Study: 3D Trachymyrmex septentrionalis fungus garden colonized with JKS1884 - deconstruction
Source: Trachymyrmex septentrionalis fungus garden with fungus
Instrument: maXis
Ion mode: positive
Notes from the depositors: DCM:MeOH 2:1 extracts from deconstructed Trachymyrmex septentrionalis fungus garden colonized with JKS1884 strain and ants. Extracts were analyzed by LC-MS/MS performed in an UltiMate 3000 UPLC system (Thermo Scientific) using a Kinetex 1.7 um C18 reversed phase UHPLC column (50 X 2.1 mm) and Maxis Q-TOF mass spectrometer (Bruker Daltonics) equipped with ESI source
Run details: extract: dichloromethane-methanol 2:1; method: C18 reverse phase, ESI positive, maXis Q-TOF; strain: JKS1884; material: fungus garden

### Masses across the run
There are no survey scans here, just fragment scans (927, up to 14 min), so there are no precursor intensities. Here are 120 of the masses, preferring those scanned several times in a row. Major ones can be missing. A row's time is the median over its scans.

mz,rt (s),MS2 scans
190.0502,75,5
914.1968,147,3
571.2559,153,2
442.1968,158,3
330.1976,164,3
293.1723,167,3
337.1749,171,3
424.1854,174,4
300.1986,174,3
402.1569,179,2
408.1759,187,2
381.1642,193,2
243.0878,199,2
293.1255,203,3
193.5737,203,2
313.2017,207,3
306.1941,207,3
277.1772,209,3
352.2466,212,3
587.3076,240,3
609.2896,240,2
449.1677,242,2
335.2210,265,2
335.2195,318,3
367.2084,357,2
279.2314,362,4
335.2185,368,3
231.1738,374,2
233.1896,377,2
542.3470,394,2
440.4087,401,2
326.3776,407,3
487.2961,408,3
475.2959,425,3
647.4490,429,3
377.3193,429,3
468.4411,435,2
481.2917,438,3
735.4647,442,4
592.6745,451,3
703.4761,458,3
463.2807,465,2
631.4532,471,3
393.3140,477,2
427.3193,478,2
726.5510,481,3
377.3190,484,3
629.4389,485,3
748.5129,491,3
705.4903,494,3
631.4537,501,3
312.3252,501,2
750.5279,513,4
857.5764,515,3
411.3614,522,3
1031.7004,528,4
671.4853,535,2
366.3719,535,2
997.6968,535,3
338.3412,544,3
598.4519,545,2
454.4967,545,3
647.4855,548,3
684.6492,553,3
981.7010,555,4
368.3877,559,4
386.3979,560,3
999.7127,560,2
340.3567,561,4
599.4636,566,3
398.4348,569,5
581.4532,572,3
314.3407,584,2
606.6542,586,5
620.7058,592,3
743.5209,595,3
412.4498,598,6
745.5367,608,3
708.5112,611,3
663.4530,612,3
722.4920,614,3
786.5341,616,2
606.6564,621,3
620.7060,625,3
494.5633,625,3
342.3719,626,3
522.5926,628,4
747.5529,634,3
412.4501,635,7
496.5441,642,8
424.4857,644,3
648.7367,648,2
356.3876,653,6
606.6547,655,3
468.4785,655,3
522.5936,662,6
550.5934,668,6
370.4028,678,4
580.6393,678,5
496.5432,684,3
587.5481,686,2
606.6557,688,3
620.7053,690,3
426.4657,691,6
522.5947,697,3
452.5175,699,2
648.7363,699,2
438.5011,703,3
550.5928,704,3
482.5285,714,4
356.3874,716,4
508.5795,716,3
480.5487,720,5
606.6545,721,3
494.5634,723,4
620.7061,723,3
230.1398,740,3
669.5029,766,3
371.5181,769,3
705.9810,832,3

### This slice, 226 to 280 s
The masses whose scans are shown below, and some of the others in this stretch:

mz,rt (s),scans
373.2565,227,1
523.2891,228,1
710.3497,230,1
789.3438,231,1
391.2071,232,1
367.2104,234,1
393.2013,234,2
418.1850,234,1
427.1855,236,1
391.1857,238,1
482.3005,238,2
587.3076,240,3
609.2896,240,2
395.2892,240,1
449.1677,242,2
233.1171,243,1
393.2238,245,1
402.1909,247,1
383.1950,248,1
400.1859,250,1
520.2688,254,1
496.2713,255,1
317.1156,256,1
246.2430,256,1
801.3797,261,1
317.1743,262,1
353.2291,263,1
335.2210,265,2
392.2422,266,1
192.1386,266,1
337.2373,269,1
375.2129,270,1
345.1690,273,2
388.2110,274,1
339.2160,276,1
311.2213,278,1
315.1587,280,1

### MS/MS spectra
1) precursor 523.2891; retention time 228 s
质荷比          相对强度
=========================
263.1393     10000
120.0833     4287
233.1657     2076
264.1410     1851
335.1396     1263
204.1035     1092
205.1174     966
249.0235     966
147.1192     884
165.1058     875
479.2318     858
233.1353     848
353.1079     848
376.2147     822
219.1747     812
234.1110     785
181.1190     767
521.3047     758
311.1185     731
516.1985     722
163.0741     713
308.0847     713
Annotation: Ion C29H39N4O5+, likely [M+H]+ of C29H38N4O5; structure open. This scan alone may not settle the call.
Annotated peaks:
  m/z 479.2318 C26H31N4O5+ (loss of C3H8)
  m/z 335.1396 C20H19N2O3+
  m/z 263.1393 C14H19N2O3+
  m/z 233.1657 C14H21N2O+
  m/z 219.1747 C15H23O+
  m/z 181.1190 C6H17N2O4+
Candidates for C29H38N4O5 [M+H]+, with the chance of each:
  0.08 CCC(C)C(NC(=O)C(N)Cc1ccccc1)C(=O)N1CCCC1C(=O)NC(Cc1ccccc1)C(=O)O (in silico)
  0.07 CC(C)CC(NC(=O)C(N)Cc1ccccc1)C(=O)N1CCCC1C(=O)NC(Cc1ccccc1)C(=O)O (in silico)
  0.85 other

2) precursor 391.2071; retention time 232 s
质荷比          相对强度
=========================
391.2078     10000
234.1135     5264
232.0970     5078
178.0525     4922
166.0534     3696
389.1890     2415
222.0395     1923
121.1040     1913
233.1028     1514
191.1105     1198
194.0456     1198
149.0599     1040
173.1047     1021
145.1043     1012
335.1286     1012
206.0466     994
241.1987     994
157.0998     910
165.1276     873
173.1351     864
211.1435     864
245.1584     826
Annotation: Tentative composition C20H32NaO6+. This scan alone may not settle the call. Much of the strong signal is not assigned to this ion.

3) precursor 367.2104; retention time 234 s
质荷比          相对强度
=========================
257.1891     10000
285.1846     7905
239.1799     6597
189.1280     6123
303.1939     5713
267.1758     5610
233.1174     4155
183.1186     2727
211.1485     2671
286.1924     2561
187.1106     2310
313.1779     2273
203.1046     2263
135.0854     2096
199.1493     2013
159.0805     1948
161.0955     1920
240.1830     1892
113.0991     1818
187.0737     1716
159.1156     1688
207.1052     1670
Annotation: Ion C20H31O6+, likely [M+H]+ of C20H30O6; structure open.

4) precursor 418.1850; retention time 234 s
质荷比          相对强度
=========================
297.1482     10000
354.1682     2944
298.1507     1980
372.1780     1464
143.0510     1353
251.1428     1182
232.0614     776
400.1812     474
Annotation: Tentative composition C22H28NO7+. This scan alone may not settle the call.
Annotated peaks:
  m/z 354.1682 C18H26O7+•
  m/z 297.1482 C19H21O3+
  m/z 251.1428 C18H19O+
  m/z 232.0614 C12H10NO4+

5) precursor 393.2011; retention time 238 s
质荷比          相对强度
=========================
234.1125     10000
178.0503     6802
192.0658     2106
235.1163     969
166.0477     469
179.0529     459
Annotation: Tentative composition C20H29N2O6+.
Annotated peaks:
  m/z 234.1125 C13H16NO3+
  m/z 192.0658 C10H10NO3+
  m/z 178.0503 C9H8NO3+

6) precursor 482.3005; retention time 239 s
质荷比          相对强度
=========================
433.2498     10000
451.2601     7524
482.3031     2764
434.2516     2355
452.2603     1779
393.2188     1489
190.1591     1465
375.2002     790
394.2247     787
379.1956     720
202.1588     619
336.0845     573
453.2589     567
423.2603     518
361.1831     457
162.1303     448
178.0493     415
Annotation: Tentative composition C28H40N3O4+.
Annotated peaks:
  m/z 482.3031 precursor
  m/z 451.2601 C27H35N2O4+ (loss of CH5N)
  m/z 433.2498 C27H33N2O3+
  m/z 393.2188 C24H29N2O3+ (loss of C4H11NO)
  m/z 202.1588 C14H20N+
  m/z 190.1591 C13H20N+
  m/z 178.0493 C9H8NO3+
Candidates for C28H39N3O4 [M+H]+, with the chance of each:
  0.34 Citrinadin B, CNC12CN3C(C)CCCC3CC1(O)C(C)(C)C1(C2)C(=O)Nc2c(C(=O)C3OC3(C)C)cccc21
  0.66 other

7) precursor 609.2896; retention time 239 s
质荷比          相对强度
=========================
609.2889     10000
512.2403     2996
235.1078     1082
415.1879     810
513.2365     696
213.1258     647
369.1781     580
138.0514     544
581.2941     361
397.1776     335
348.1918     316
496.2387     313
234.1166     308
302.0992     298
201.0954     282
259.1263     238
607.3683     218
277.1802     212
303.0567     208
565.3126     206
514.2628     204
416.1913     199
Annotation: Ion C30H42N4NaO8+, likely [M+Na]+ of C30H42N4O8; structure open. This scan alone may not settle the call.
Annotated peaks:
  m/z 609.2889 precursor
  m/z 581.2941 C29H42N4NaO7+ (loss of CO)
  m/z 277.1802 C17H25O3+
  m/z 235.1078 C12H15N2O3+
  m/z 234.1166 C16H14N2+•
  m/z 213.1258 C13H18NaO+
  m/z 201.0954 C5H14N4NaO3+

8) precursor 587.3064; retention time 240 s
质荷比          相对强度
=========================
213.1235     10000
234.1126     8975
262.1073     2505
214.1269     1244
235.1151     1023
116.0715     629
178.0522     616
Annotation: Appears at about the same time as scan 7, and together they fit one molecule, C30H42N4O8, as [M+Na]+ there and [M+H]+ here. So this ion is probably C30H43N4O8+.
Annotated peaks:
  m/z 262.1073 C14H16NO4+
  m/z 234.1126 C13H16NO3+
  m/z 213.1235 C10H17N2O3+
  m/z 116.0715 C5H10NO2+

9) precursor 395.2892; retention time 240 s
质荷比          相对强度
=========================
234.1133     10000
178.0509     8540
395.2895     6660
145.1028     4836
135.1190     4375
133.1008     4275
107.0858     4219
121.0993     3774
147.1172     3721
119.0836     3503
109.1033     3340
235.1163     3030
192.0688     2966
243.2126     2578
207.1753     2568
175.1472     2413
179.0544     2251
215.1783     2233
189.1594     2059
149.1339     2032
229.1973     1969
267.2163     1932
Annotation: Small ions: 147.1172 C11H15+, 133.1008 C10H13+, 107.0858 C8H11+. No formula scored well. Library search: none.

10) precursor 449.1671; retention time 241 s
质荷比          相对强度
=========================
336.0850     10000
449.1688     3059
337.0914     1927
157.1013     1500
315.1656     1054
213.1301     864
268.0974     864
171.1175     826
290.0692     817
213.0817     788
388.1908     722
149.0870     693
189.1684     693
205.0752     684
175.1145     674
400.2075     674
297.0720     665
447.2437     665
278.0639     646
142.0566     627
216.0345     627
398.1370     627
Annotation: Small ions: 171.1175 C13H15+, 157.1013 C12H13+. Candidate ion formulas, none certain: C21H29N4O3S2+ 0.09. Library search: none.

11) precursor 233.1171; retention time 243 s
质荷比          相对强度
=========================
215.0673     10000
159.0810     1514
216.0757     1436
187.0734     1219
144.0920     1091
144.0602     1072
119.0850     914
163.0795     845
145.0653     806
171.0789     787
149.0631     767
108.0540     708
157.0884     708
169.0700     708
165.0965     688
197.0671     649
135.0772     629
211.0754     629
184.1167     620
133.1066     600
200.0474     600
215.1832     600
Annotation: Tentative composition C14H17O3+. This scan alone may not settle the call. Much of the strong signal is not assigned to this ion.

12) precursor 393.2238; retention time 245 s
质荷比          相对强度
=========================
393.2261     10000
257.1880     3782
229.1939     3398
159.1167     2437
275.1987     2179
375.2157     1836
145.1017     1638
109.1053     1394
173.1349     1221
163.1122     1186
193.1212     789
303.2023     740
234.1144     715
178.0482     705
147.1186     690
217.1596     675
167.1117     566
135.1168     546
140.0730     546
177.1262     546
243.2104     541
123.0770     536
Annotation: Ion C20H34NaO6+, likely [M+Na]+ of C20H34O6; structure open.
Annotated peaks:
  m/z 393.2261 precursor
  m/z 375.2157 C20H32NaO5+ (loss of H2O)
  m/z 275.1987 C16H28NaO2+
  m/z 257.1880 C16H26NaO+
  m/z 243.2104 C18H27+
  m/z 217.1596 C15H21O+
  m/z 193.1212 C10H18NaO2+
  m/z 177.1262 C10H18NaO+
  m/z 163.1122 C11H15O+
  m/z 159.1167 C12H15+
  m/z 145.1017 C11H13+
  m/z 135.1168 C10H15+
Candidates for C20H34O6 [M+Na]+, with the chance of each:
  0.17 grayanotoxin III, CC1(O)CC23CC(O)C4(O)C(CC(O)C4(C)C)C(C)(O)C2CCC1C3O
  0.04 CC1(O)CC23CC1CCC2C(C)(O)C1CC(O)C(C)(C)C1(O)C(O)C3O
  0.04 CC1(O)C2CCC3(O)CC2(CC(O)C2(O)C1CC(O)C2(C)C)CC3(C)O
  0.03 CC1CCC2C(C)(CO)C(O)CCC2(C)C12CCC(CO)(CC(=O)O)O2
  0.72 other

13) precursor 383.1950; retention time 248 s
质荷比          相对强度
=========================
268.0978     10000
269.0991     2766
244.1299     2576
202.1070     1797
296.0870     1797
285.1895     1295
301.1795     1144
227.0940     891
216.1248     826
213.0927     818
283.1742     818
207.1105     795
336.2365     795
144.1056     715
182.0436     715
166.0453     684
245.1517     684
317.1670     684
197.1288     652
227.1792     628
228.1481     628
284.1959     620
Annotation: Tentative composition C22H27N2O4+.
Annotated peaks:
  m/z 317.1670 C21H21N2O+
  m/z 301.1795 C19H25O3+ (loss of C3H2N2O)
  m/z 268.0978 C16H14NO3+
  m/z 227.1792 C17H23+
  m/z 202.1070 C9H16NO4+
  m/z 197.1288 C10H17N2O2+

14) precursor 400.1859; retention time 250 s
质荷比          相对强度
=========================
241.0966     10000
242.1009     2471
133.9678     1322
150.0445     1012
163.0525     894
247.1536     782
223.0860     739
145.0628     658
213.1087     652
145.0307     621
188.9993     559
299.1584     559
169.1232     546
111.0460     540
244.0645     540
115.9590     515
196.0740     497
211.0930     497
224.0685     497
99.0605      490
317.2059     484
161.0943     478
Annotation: Ion C21H26N3O5+, likely [M+H]+ of C21H25N3O5; structure open. Likely class: Carboxylic acids and derivatives.
Annotated peaks:
  m/z 241.0966 C14H13N2O2+
  m/z 223.0860 C14H11N2O+
  m/z 169.1232 C10H17O2+

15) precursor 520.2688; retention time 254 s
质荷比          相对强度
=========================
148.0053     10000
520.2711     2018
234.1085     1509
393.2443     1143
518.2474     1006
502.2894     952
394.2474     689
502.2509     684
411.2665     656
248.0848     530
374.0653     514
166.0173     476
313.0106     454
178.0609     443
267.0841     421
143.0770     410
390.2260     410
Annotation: The ion is C26H43NNaO6S+. This scan alone may not settle the call.

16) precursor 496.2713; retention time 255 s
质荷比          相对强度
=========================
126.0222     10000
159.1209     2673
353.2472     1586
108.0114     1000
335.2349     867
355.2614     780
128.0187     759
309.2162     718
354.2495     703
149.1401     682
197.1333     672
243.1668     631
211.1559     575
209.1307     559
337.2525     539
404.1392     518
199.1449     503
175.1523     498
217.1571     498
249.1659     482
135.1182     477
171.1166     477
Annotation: Tentative composition C26H42NO6S+. Likely class: Steroids and steroid derivatives.
Annotated peaks:
  m/z 353.2472 C24H33O2+
  m/z 337.2525 C24H33O+
  m/z 197.1333 C15H17+
  m/z 175.1523 C10H23S+
  m/z 171.1166 C13H15+
  m/z 159.1209 C9H19S+
  m/z 128.0187 CH6NO6+
  m/z 126.0222 C2H8NO3S+
  m/z 108.0114 C2H6NO2S+
Candidates for C26H43NO7S [M+H-H2O]+, with the chance of each:
  0.19 7-oxo-taurodeoxycholate, CC(CCC(=O)NCCS(=O)(=O)O)C1CCC2C3C(=O)CC4CC(O)CCC4(C)C3CC(O)C12C
  0.81 other

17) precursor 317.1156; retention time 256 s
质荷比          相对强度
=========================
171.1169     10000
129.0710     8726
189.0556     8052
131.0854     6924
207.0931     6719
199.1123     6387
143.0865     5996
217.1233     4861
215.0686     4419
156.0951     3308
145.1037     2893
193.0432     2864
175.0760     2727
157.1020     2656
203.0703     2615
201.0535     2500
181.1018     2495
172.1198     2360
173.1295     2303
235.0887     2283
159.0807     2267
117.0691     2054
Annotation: Tentatively Heptelidic acid chlorohydrin, CC(C)C1CCC(O)(CCl)C2C(=O)OCC(C(=O)O)=CC12 (C15H21ClO5, [M+H]+). This scan alone may not settle the call.
Annotated peaks:
  m/z 235.0887 C14H16ClO+
  m/z 217.1233 C14H17O2+
  m/z 215.0686 C7H16ClO5+
  m/z 207.0931 C13H16Cl+
  m/z 203.0703 C12H11O3+
  m/z 201.0535 C6H14ClO5+
  m/z 199.1123 C14H15O+
  m/z 181.1018 C14H13+
  m/z 171.1169 C13H15+
  m/z 159.0807 C11H11O+
  m/z 157.1020 C12H13+
  m/z 143.0865 C11H11+
  m/z 131.0854 C10H11+
  m/z 129.0710 C10H9+
  m/z 117.0691 C9H9+
Candidates for C15H21ClO5 [M+H]+, with the chance of each:
  0.55 Heptelidic acid chlorohydrin, CC(C)C1CCC(O)(CCl)C2C(=O)OCC(C(=O)O)=CC12
  0.05 Rhinomilisin I, CC(C(=O)O)C1CCC(O)(CCl)C2CCC(C(=O)O)=CC12
  0.40 other

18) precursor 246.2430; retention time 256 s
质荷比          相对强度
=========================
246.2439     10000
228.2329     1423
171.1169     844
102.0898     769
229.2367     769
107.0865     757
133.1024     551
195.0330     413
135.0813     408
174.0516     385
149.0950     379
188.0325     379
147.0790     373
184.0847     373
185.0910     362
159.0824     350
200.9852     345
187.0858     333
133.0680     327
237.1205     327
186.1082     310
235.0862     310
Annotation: Tentative composition C14H32NO2+.

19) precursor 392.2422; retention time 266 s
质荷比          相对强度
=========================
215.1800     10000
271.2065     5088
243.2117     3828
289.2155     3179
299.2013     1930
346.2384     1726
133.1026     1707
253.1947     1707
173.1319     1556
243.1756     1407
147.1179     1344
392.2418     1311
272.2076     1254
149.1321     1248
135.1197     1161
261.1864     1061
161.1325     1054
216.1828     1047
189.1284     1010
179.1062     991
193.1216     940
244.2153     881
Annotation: Ion C22H34NO5+, likely [M+H]+ of C22H33NO5; structure open.
Annotated peaks:
  m/z 392.2418 precursor
  m/z 346.2384 C21H32NO3+ (loss of CH2O2)
  m/z 299.2013 C20H27O2+ (loss of C2H7NO3)
  m/z 289.2155 C19H29O2+
  m/z 271.2065 C19H27O+
  m/z 261.1864 C17H25O2+
  m/z 253.1947 C19H25+
  m/z 243.2117 C18H27+
  m/z 243.1756 C17H23O+
  m/z 215.1800 C16H23+
  m/z 193.1216 C12H17O2+
  m/z 189.1284 C13H17O+
  m/z 179.1062 C11H15O2+
  m/z 173.1319 C13H17+
  m/z 161.1325 C12H17+
  m/z 149.1321 C11H17+
  m/z 147.1179 C11H15+

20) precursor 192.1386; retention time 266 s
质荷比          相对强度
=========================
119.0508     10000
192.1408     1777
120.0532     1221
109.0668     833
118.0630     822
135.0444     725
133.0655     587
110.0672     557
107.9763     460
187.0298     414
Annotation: The ion is C12H18NO+. Much of the strong signal is not assigned to this ion.

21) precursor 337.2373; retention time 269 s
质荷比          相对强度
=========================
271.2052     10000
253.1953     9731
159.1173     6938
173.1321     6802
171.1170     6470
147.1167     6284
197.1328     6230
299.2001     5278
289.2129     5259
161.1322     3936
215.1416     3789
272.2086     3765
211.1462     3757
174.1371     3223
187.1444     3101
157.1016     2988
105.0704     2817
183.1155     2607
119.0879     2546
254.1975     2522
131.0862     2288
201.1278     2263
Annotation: Ion C20H33O4+, likely [M+H]+ of C20H32O4; structure open.

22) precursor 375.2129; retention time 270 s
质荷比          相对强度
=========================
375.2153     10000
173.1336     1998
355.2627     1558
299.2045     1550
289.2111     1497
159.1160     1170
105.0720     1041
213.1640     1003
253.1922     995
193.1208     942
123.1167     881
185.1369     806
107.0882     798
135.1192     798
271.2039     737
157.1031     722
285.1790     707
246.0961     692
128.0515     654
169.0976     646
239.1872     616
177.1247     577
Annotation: Tentative composition C20H32NaO5+.

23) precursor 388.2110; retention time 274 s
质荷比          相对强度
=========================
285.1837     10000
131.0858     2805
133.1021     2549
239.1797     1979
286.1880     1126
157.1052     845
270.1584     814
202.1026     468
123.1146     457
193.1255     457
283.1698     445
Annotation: Tentative composition C22H30NO5+.

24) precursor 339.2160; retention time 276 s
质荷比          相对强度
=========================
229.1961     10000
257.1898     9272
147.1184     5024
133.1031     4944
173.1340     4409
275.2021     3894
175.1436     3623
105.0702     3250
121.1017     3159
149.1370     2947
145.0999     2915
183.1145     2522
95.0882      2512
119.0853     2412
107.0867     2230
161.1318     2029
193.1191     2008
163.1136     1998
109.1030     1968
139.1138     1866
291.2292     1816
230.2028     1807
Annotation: The ion is C19H31O5+. This scan alone may not settle the call.

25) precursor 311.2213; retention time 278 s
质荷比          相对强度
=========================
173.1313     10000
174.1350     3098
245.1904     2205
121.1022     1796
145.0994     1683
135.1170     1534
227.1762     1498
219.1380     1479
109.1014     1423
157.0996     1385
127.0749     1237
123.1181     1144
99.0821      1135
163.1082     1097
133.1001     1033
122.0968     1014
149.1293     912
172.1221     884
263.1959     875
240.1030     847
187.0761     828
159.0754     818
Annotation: Ion C18H31O4+, likely [M+H]+ of C18H30O4; structure open. Much of the strong signal is not assigned to this ion.

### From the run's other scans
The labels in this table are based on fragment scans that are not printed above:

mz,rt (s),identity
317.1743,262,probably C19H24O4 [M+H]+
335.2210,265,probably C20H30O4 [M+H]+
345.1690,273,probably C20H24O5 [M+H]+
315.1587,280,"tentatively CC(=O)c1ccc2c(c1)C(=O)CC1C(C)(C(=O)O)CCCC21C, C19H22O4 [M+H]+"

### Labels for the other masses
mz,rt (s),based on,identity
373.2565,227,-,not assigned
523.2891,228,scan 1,probably C29H38N4O5 [M+H]+
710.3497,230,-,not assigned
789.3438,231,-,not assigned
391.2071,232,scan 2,tentatively C20H32NaO6+ (the spectrum may be mixed)
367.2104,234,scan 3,probably C20H30O6 [M+H]+
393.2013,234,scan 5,tentatively C20H29N2O6+
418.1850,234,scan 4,tentatively C22H28NO7+
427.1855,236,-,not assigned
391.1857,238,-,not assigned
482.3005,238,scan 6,tentatively C28H40N3O4+
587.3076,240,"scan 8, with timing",probably [M+H]+ of the molecule that gives 609.2896 (C30H42N4O8)
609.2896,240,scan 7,probably C30H42N4O8 [M+Na]+
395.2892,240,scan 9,not assigned
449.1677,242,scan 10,not assigned
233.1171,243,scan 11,tentatively C14H17O3+ (the spectrum may be mixed)
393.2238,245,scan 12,probably C20H34O6 [M+Na]+
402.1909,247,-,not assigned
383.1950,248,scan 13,tentatively C22H27N2O4+
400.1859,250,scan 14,probably C21H25N3O5 [M+H]+
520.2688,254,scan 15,probably C26H43NNaO6S+
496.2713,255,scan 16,tentatively C26H42NO6S+
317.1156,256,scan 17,"tentatively Heptelidic acid chlorohydrin, C15H21ClO5 [M+H]+"
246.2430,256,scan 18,tentatively C14H32NO2+
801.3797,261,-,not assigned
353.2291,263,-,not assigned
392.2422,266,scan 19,probably C22H33NO5 [M+H]+
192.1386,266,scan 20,probably C12H18NO+ (the spectrum may be mixed)
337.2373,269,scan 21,probably C20H32O4 [M+H]+
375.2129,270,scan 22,tentatively C20H32NaO5+
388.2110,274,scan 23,tentatively C22H30NO5+
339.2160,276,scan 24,probably C19H31O5+
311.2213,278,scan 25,probably C18H30O4 [M+H]+ (the spectrum may be mixed)

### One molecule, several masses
- At 240 s, 2 masses probably come from one molecule, C30H42N4O8: 609.2896 [M+Na]+ and 587.3076 [M+H]+.